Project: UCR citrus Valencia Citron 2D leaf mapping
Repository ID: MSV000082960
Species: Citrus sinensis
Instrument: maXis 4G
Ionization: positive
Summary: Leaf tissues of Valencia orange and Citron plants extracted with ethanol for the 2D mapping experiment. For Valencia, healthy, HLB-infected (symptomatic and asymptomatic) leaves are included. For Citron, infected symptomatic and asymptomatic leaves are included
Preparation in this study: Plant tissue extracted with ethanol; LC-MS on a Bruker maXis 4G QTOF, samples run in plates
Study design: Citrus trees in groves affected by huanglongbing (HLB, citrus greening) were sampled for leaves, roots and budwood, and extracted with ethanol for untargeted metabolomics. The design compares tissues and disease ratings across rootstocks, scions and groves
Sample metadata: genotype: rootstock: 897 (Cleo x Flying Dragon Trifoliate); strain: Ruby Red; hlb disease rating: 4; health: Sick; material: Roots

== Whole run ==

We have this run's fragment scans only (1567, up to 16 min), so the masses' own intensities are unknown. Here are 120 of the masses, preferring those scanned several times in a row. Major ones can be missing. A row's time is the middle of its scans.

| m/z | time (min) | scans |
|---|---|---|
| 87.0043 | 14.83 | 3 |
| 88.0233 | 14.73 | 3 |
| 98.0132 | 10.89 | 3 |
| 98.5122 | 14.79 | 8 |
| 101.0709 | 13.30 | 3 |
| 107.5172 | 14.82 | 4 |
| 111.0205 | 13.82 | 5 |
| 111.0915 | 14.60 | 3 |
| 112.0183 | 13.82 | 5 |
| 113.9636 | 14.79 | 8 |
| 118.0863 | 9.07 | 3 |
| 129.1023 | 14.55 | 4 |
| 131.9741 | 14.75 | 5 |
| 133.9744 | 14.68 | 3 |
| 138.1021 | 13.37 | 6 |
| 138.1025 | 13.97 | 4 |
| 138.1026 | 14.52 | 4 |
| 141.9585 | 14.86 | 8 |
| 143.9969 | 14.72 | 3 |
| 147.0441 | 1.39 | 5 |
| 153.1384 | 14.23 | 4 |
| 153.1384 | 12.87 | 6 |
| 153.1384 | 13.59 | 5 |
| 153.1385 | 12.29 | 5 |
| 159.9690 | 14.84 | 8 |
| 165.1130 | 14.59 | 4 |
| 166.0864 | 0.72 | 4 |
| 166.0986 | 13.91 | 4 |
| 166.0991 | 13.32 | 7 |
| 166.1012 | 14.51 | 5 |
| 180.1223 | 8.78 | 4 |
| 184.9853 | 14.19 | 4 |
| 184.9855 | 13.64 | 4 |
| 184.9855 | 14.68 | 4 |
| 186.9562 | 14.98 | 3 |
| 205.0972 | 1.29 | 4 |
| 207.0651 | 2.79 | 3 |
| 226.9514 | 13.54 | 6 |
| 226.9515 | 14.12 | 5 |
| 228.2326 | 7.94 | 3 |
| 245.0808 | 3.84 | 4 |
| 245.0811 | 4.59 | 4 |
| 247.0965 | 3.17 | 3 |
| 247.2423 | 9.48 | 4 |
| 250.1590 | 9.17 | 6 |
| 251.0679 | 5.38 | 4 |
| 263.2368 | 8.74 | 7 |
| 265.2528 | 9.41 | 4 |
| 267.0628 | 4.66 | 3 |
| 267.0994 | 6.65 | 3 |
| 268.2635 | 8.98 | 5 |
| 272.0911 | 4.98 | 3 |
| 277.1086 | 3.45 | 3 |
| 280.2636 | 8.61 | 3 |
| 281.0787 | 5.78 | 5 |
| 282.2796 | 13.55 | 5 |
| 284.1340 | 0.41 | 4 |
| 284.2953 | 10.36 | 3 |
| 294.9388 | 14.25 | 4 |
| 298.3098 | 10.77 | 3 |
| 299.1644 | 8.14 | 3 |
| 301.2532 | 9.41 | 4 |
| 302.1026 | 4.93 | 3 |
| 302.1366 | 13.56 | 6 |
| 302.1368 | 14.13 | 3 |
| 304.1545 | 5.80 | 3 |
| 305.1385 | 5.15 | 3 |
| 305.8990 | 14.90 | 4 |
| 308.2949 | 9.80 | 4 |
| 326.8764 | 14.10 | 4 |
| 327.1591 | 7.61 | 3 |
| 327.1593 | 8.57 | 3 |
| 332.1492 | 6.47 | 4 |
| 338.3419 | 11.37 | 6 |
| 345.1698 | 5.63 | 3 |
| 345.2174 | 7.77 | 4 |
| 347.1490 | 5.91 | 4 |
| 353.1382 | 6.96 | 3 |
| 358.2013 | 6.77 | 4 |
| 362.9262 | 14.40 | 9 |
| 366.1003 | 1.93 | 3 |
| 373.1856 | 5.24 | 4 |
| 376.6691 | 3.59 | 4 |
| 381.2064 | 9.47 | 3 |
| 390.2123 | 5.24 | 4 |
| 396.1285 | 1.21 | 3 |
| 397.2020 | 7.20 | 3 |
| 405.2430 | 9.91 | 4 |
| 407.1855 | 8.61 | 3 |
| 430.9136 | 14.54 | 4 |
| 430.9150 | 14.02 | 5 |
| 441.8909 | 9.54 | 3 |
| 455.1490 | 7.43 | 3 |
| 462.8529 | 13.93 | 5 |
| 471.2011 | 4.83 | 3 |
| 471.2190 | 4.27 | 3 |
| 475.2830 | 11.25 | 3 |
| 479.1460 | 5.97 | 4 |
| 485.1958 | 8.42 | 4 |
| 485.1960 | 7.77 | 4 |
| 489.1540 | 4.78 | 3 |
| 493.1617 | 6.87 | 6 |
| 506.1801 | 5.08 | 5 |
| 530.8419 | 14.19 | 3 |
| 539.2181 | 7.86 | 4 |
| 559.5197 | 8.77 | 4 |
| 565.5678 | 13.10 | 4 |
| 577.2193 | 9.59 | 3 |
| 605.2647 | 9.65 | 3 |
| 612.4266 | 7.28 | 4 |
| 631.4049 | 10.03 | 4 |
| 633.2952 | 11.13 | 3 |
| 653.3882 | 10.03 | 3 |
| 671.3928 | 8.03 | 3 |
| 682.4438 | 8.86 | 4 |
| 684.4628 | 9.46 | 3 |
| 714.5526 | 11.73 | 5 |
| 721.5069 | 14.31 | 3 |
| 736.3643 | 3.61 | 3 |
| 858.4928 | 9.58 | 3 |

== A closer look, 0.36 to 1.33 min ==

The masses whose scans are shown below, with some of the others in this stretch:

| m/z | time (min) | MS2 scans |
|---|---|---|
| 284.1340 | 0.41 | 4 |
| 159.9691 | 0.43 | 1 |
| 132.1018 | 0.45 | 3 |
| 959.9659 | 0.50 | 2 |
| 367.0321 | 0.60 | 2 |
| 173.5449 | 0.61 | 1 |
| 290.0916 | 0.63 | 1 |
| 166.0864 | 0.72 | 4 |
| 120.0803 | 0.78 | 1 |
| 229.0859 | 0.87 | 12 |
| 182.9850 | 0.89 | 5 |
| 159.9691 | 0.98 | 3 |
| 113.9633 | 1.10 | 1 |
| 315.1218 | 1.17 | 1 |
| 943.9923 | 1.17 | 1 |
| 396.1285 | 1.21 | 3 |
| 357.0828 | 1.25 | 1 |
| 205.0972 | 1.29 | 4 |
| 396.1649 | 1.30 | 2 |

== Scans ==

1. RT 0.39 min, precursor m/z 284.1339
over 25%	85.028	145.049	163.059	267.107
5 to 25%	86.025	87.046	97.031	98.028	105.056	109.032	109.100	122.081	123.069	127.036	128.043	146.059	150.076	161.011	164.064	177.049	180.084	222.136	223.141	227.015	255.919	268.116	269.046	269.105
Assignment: Likely formula C10H18O8 ([M+NH4]+, ion C10H22NO8+).
Fragment ions:
  m/z 267.107 C10H19O8+ (NH3 lost)
  m/z 163.059 C6H11O5+ (C4H11NO3 lost)
  m/z 150.076 C5H12NO4+ (C5H10O4 lost)
  m/z 145.049 C6H9O4+
  m/z 109.100 C8H13+
  m/z 105.056 C4H9O3+ (C6H13NO5 lost)
  m/z 85.028 C4H5O2+

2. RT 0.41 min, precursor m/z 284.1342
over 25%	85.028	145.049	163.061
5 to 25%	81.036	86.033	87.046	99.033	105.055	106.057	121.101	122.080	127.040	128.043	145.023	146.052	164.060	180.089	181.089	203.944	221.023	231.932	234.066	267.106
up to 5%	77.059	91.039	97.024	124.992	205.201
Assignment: Likely formula C10H18O8 ([M+NH4]+, ion C10H22NO8+).
Fragment ions:
  m/z 267.106 C10H19O8+ (NH3 lost)
  m/z 163.061 C6H11O5+ (C4H11NO3 lost)
  m/z 145.049 C6H9O4+
  m/z 127.040 C6H7O3+
  m/z 121.101 C9H13+
  m/z 105.055 C4H9O3+ (C6H13NO5 lost)
  m/z 91.039 C3H7O3+ (C7H15NO5 lost)
  m/z 85.028 C4H5O2+
  m/z 77.059 C3H9O2+

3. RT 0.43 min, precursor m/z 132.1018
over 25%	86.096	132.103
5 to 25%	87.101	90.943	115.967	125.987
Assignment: Likely formula C6H13NO2 ([M+H]+, ion C6H14NO2+). Class: Carboxylic acids and derivatives.
Fragment ions:
  m/z 132.103 precursor
  m/z 86.096 C5H12N+ (CH2O2 lost)
Chance of each structure for C6H13NO2 [M+H]+:
  Leucine, CC(C)CC(N)C(=O)O (34%)
  Isoleucine, CCC(C)C(N)C(=O)O (4%)
  other (62%)

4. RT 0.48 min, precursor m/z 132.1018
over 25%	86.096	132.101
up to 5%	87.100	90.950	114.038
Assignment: Likely formula C6H13NO2 ([M+H]+, ion C6H14NO2+). Class: Carboxylic acids and derivatives.
Fragment ions:
  m/z 132.101 precursor
  m/z 86.096 C5H12N+ (CH2O2 lost)
Chance of each structure for C6H13NO2 [M+H]+:
  Leucine, CC(C)CC(N)C(=O)O (36%)
  other (64%)

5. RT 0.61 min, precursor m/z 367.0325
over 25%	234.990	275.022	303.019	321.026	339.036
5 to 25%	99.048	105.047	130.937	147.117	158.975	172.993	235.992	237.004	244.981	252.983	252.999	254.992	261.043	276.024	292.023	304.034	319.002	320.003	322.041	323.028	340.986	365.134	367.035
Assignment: Losses from the precursor: CO to 339.036, CH2O2 to 321.026, C5H8O4 to 234.990. Fragments with one fitting formula: 147.117 C11H15+. No confident formula. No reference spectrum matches.

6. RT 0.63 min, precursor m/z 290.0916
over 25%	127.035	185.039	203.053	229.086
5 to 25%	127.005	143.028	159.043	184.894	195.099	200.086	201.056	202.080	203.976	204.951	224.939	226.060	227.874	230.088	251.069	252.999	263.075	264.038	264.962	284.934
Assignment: Ion formula probably C10H18NaO8+. What was isolated is the M+1 isotope of that ion.

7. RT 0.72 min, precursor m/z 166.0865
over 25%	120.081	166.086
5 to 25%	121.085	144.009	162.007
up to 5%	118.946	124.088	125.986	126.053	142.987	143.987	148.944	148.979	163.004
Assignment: Likely formula C9H11NO2 ([M+H]+, ion C9H12NO2+).
Fragment ions:
  m/z 166.086 precursor
  m/z 120.081 C8H10N+ (CH2O2 lost)

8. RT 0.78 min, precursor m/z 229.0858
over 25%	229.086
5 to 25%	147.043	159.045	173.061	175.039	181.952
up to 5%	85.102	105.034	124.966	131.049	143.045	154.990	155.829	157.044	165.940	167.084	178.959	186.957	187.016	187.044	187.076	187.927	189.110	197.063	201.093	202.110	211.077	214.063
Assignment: Ion formula C14H13O3+; adduct and structure open. Class: Coumarins and derivatives.
Fragment ions:
  m/z 229.086 precursor
  m/z 211.077 C14H11O2+ (H2O lost)
  m/z 187.076 C12H11O2+ (C2H2O lost)
  m/z 175.039 C10H7O3+ (C4H6 lost)
  m/z 173.061 C11H9O2+ (C3H4O lost)
  m/z 167.084 C13H11+ (CH2O3 lost)
  m/z 159.045 C10H7O2+ (C4H6O lost)
  m/z 147.043 C9H7O2+ (C5H6O lost)
  m/z 131.049 C9H7O+ (C5H6O2 lost)
  m/z 105.034 C7H5O+ (C7H8O2 lost)
Chance of each structure:
  Marmesin, CC(C)(O)C1Cc2cc3ccc(=O)oc3cc2O1 as [M+H-H2O]+ (10%)
  2-prop-1-en-2-yl-2,3-dihydrofuro[2,3-g]chromen-6-one, C=C(C)C1Cc2cc3oc(=O)ccc3cc2O1 as [M+H]+ (5%)
  angenomalin, C=C(C)C1Cc2c(ccc3ccc(=O)oc23)O1 as [M+H]+ (3%)
  other (82%)

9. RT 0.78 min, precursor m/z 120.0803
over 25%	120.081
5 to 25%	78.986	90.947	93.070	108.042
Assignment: Ion formula probably C8H10N+.

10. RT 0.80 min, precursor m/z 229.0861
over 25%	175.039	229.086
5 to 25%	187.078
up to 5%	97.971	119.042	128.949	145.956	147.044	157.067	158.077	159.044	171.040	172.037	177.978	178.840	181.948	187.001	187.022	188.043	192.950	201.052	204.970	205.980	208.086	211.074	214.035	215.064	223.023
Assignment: Likely formula C14H12O3 ([M+H]+, ion C14H13O3+).
Fragment ions:
  m/z 229.086 precursor
  m/z 211.074 C14H11O2+ (H2O lost)
  m/z 175.039 C10H7O3+ (C4H6 lost)
  m/z 159.044 C10H7O2+ (C4H6O lost)
  m/z 147.044 C9H7O2+ (C5H6O lost)
Chance of each structure:
  Marmesin, CC(C)(O)C1Cc2cc3ccc(=O)oc3cc2O1 as [M+H-H2O]+ (10%)
  2,3-dimethyl-2H-pyrano[3,2-c]chromen-5-one, CC1=Cc2c(c3ccccc3oc2=O)OC1C as [M+H]+ (3%)
  other (87%)

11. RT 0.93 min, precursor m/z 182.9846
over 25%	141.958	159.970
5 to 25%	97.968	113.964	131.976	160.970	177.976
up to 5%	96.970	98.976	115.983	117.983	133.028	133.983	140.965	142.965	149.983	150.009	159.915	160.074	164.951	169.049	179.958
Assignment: Likely inorganic or metal-containing ion.

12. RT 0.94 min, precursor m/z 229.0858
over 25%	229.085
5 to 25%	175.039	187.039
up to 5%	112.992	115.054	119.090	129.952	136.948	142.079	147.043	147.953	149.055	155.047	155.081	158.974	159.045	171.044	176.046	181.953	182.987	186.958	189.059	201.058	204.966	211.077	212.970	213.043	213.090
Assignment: Ion formula C14H13O3+; adduct and structure open.
Fragment ions:
  m/z 229.085 precursor
  m/z 211.077 C14H11O2+ (H2O lost)
  m/z 187.039 C11H7O3+ (C3H6 lost)
  m/z 175.039 C10H7O3+ (C4H6 lost)
  m/z 171.044 C11H7O2+ (C3H6O lost)
  m/z 159.045 C10H7O2+ (C4H6O lost)
  m/z 147.043 C9H7O2+ (C5H6O lost)
  m/z 115.054 C9H7+ (C5H6O3 lost)
Chance of each structure:
  Marmesin, CC(C)(O)C1Cc2cc3ccc(=O)oc3cc2O1 as [M+H-H2O]+ (7%)
  2-prop-1-en-2-yl-2,3-dihydrofuro[2,3-g]chromen-6-one, C=C(C)C1Cc2cc3oc(=O)ccc3cc2O1 as [M+H]+ (4%)
  other (89%)

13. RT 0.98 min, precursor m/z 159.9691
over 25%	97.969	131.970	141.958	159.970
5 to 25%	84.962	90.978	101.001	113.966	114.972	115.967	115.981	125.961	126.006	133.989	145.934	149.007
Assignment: Likely inorganic or metal-containing ion. This scan alone may not settle the call.

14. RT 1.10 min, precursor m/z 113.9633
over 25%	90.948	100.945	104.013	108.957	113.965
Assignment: Likely inorganic or metal-containing ion. This scan alone may not settle the call.

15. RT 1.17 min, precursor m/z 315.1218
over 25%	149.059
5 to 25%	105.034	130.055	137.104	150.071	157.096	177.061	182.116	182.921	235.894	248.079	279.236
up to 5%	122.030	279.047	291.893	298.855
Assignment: Likely Diethylene glycol dibenzoate, O=C(OCCOCCOC(=O)c1ccccc1)c1ccccc1 (C18H18O5, [M+H]+).
Fragment ions:
  m/z 149.059 C9H9O2+ (C9H10O3 lost)
  m/z 105.034 C7H5O+ benzoyl
Chance of each structure for C18H18O5 [M+H]+:
  Diethylene glycol dibenzoate, O=C(OCCOCCOC(=O)c1ccccc1)c1ccccc1 (72%)
  other (28%)

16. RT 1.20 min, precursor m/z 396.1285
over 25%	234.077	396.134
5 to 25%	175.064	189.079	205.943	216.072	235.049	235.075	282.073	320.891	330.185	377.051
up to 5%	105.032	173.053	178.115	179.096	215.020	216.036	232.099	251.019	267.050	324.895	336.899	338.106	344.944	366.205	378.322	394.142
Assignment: Likely formula C18H21NO9 ([M+H]+, ion C18H22NO9+). This scan alone may not settle the call.
Fragment ions:
  m/z 251.019 C11H7O7+ (C7H15NO2 lost)
  m/z 235.075 C16H11O2+
  m/z 234.077 C12H12NO4+ (C6H10O5 lost)
  m/z 216.072 C5H14NO8+ (C13H8O lost)
  m/z 216.036 C4H10NO9+ (C14H12 lost)
  m/z 215.020 C8H7O7+ (C10H15NO2 lost)

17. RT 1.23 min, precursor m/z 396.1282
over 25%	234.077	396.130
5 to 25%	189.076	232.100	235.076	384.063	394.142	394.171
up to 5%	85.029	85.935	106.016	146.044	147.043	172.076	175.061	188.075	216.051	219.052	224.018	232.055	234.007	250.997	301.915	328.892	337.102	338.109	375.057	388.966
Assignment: Likely formula C18H21NO9 ([M+H]+, ion C18H22NO9+).
Fragment ions:
  m/z 396.130 precursor
  m/z 235.076 C16H11O2+
  m/z 234.077 C12H12NO4+ (C6H10O5 lost)
  m/z 224.018 C9H6NO6+ (C9H16O3 lost)
  m/z 189.076 C8H13O5+
  m/z 147.043 C9H7O2+
  m/z 85.029 C4H5O2+

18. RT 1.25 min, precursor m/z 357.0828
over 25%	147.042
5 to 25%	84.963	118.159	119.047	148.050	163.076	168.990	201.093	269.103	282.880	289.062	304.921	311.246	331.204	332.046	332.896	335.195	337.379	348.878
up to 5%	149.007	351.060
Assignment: Ion formula probably C15H17O10+. This ion alone may not settle the call. Some main peaks are unassigned, so the spectrum may be mixed.

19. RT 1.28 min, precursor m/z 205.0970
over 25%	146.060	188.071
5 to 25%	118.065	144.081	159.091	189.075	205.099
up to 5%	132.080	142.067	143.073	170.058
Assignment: Putatively Tryptophan (C11H12N2O2, [M+H]+): NC(Cc1c[nH]c2ccccc12)C(=O)O Alternative with the same formula: O=C(O)CNCc1c[nH]c2ccccc12.
Fragment ions:
  m/z 205.099 precursor
  m/z 188.071 C11H10NO2+ (NH3 lost)
  m/z 159.091 C10H11N2+ (CH2O2 lost)
  m/z 146.060 C9H8NO+ (C2H5NO lost)
  m/z 144.081 C10H10N+ (CH3NO2 lost)
  m/z 132.080 C9H10N+ (C2H3NO2 lost)
  m/z 118.065 C8H8N+ (C3H5NO2 lost)

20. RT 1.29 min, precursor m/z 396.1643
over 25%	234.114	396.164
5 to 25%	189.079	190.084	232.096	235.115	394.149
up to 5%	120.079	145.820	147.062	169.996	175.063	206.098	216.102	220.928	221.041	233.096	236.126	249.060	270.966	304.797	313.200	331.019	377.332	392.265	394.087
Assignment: Ion formula probably C19H26NO8+.
Fragment ions:
  m/z 396.164 precursor
  m/z 234.114 C13H16NO3+ (C6H10O5 lost)
  m/z 232.096 C13H14NO3+ (C6H12O5 lost)
  m/z 190.084 C11H12NO2+

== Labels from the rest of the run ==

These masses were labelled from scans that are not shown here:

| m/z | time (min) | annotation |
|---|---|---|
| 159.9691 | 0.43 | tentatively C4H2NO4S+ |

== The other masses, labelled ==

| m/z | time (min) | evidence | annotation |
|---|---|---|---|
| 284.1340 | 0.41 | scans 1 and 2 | probably C10H18O8 [M+NH4]+ |
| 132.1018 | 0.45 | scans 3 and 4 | probably C6H13NO2 [M+H]+ |
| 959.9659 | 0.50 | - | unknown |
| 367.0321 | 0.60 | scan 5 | unknown |
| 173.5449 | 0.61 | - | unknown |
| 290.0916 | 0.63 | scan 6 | perhaps an isotope peak of C10H18NaO8+ |
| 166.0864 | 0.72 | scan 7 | probably C9H11NO2 [M+H]+ |
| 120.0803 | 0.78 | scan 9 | tentatively C8H10N+ |
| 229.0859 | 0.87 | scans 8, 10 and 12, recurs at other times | probably C14H12O3 [M+H]+ (perhaps background, or a peak's tail) |
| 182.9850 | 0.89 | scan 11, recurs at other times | probably an inorganic or metal-containing ion (perhaps background, or a peak's tail) |
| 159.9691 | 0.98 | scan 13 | probably an inorganic or metal-containing ion |
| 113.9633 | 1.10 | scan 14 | probably an inorganic or metal-containing ion |
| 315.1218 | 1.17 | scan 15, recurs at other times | likely Diethylene glycol dibenzoate, C18H18O5 [M+H]+, usually a lab contaminant (perhaps background, or a peak's tail) |
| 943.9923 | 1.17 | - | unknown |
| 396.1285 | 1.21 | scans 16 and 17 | probably C18H21NO9 [M+H]+ |
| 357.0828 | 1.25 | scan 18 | tentatively C15H17O10+ (the spectrum may be mixed) |
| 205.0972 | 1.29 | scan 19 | putatively Tryptophan or an isomer, C11H12N2O2 [M+H]+ |
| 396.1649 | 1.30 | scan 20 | tentatively C19H26NO8+ |